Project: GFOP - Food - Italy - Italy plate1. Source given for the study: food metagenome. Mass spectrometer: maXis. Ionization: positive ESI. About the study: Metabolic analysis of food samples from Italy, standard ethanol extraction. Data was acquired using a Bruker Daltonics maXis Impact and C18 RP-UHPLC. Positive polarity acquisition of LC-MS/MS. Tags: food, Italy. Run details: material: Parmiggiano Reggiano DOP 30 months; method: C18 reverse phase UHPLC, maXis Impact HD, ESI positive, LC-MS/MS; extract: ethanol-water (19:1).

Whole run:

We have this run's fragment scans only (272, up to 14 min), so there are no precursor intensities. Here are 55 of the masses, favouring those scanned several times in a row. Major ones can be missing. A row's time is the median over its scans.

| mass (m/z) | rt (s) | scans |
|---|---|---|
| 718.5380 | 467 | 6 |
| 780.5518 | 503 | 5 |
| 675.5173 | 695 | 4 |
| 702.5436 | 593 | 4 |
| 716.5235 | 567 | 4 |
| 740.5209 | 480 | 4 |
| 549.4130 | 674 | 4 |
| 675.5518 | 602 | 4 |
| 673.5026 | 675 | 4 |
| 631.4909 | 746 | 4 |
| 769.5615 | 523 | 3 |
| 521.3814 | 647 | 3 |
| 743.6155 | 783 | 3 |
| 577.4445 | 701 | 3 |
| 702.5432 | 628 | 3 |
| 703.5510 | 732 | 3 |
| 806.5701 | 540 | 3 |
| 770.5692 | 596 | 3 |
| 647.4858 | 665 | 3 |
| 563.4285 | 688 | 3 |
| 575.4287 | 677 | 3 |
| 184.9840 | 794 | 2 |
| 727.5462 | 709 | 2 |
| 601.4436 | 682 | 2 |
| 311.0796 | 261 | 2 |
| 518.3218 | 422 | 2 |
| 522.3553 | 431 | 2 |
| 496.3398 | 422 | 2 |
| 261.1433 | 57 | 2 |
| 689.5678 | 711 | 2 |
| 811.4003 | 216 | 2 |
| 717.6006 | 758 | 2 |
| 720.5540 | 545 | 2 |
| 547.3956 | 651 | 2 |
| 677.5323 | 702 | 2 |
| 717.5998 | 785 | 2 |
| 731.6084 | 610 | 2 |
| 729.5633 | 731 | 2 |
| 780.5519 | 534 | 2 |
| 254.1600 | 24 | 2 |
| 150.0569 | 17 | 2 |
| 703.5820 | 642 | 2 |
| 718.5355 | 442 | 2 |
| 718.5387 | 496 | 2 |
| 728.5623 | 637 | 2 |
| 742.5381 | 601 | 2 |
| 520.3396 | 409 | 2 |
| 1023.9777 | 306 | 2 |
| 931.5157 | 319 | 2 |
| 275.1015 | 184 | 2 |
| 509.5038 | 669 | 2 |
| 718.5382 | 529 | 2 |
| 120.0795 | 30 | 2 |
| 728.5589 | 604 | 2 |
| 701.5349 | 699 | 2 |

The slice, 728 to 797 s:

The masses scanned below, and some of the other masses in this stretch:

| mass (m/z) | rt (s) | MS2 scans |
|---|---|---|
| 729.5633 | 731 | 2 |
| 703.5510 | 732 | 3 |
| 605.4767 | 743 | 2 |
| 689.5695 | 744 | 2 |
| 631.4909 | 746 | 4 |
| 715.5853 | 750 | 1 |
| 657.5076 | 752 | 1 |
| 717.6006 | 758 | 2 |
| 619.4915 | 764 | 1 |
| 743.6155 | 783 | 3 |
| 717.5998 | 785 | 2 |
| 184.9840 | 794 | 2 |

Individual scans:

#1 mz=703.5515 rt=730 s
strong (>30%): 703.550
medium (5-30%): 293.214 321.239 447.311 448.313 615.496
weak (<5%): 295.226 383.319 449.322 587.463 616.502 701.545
Best ion formula, uncertain: C41H76NaO7+.
Annotated peaks:
  587.463: C35H64NaO5+ (C6H12O2 lost)
  295.226: C18H31O3+

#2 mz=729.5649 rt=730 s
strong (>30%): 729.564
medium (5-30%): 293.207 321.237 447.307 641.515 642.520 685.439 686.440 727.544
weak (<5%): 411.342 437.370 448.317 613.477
Best ion formula, uncertain: C43H78NaO7+. This scan alone may not settle the call. Confidence 0.80.
Annotated peaks:
  729.564: precursor
  613.477: C37H66NaO5+ (C6H12O2 lost)
  437.370: C29H50NaO+

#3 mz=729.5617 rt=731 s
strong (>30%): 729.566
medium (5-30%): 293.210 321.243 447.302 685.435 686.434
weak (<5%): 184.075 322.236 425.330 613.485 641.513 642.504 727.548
Best ion formula, uncertain: C43H78NaO7+. This scan alone may not settle the call.

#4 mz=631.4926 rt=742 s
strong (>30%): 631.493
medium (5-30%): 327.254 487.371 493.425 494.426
Best ion formula, uncertain: C39H67O6+.
Annotated peaks:
  631.493: precursor
  493.425: C31H57O4+ (C8H10O2 lost)
  487.371: C31H51O4+ (C8H16O2 lost)
  327.254: C19H35O4+

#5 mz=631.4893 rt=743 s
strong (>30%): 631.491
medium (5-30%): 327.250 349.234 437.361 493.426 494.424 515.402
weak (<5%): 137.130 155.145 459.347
Best ion formula, uncertain: C37H68NaO6+.
Annotated peaks:
  631.491: precursor
  515.402: C31H56NaO4+ (C6H12O2 lost)
  493.426: C31H57O4+ (C6H11NaO2 lost)

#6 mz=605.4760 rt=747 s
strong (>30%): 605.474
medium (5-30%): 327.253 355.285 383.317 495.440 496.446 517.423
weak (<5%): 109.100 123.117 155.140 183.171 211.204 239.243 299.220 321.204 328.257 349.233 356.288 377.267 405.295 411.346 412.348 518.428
Best ion formula, uncertain: C35H66NaO6+.
Annotated peaks:
  605.474: precursor
  495.440: C31H59O4+ (C4H7NaO2 lost)
  411.346: C25H47O4+ (C10H19NaO2 lost)
  405.295: C23H42NaO4+
  383.317: C23H43O4+
  377.267: C21H38NaO4+
  355.285: C21H39O4+
  349.233: C19H34NaO4+
  327.253: C19H35O4+
  211.204: C14H27O+
  183.171: C12H23O+
  123.117: C9H15+
  109.100: C8H13+

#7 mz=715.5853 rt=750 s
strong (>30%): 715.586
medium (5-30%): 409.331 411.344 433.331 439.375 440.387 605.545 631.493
Likely formula C43H80O6 ([M+Na]+, ion C43H80NaO6+). Confidence 0.92. Class: Glycerolipids.
Annotated peaks:
  715.586: precursor
  631.493: C37H68NaO6+ (C6H12 lost)
  433.331: C27H45O4+
  409.331: C25H45O4+

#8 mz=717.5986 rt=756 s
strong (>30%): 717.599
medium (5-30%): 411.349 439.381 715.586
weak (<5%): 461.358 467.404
Best ion formula, uncertain: C43H82NaO6+.

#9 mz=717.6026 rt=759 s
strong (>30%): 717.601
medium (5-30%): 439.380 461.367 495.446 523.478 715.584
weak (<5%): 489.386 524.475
The ion is C43H82NaO6+. Confidence 0.92. Class: Glycerolipids.
Annotated peaks:
  717.601: precursor
  523.478: C35H64NaO+ (C8H18O5 lost)
  495.446: C33H60NaO+
  489.386: C29H54NaO4+
  439.380: C27H51O4+

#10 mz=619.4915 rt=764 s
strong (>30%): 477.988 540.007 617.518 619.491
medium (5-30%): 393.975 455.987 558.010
The ion is C36H68NaO6+. This scan alone may not settle the call. Much of the strong signal is not assigned to this ion.

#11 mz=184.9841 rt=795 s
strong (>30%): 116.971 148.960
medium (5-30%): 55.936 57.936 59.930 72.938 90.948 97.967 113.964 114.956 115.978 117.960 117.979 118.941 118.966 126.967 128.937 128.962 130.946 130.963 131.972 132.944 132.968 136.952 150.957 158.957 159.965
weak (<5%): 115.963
Reads as inorganic or metal-containing ion. Confidence 0.80.

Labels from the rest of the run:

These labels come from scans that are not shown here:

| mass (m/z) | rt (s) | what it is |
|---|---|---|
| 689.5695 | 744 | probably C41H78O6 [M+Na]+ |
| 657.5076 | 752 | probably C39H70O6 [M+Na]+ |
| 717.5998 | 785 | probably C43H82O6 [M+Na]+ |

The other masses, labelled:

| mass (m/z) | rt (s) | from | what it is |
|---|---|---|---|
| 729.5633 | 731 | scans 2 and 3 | tentatively C43H78NaO7+ |
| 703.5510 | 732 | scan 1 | tentatively C41H76NaO7+ |
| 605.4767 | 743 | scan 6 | tentatively C35H66NaO6+ |
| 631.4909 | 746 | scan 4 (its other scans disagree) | tentatively C39H67O6+ |
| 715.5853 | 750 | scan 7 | probably C43H80O6 [M+Na]+ |
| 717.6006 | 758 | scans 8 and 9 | tentatively C43H82NaO6+ |
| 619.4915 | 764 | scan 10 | probably C36H68NaO6+ (the spectrum may be mixed) |
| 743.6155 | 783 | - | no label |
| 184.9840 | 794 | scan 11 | probably an inorganic or metal-containing ion |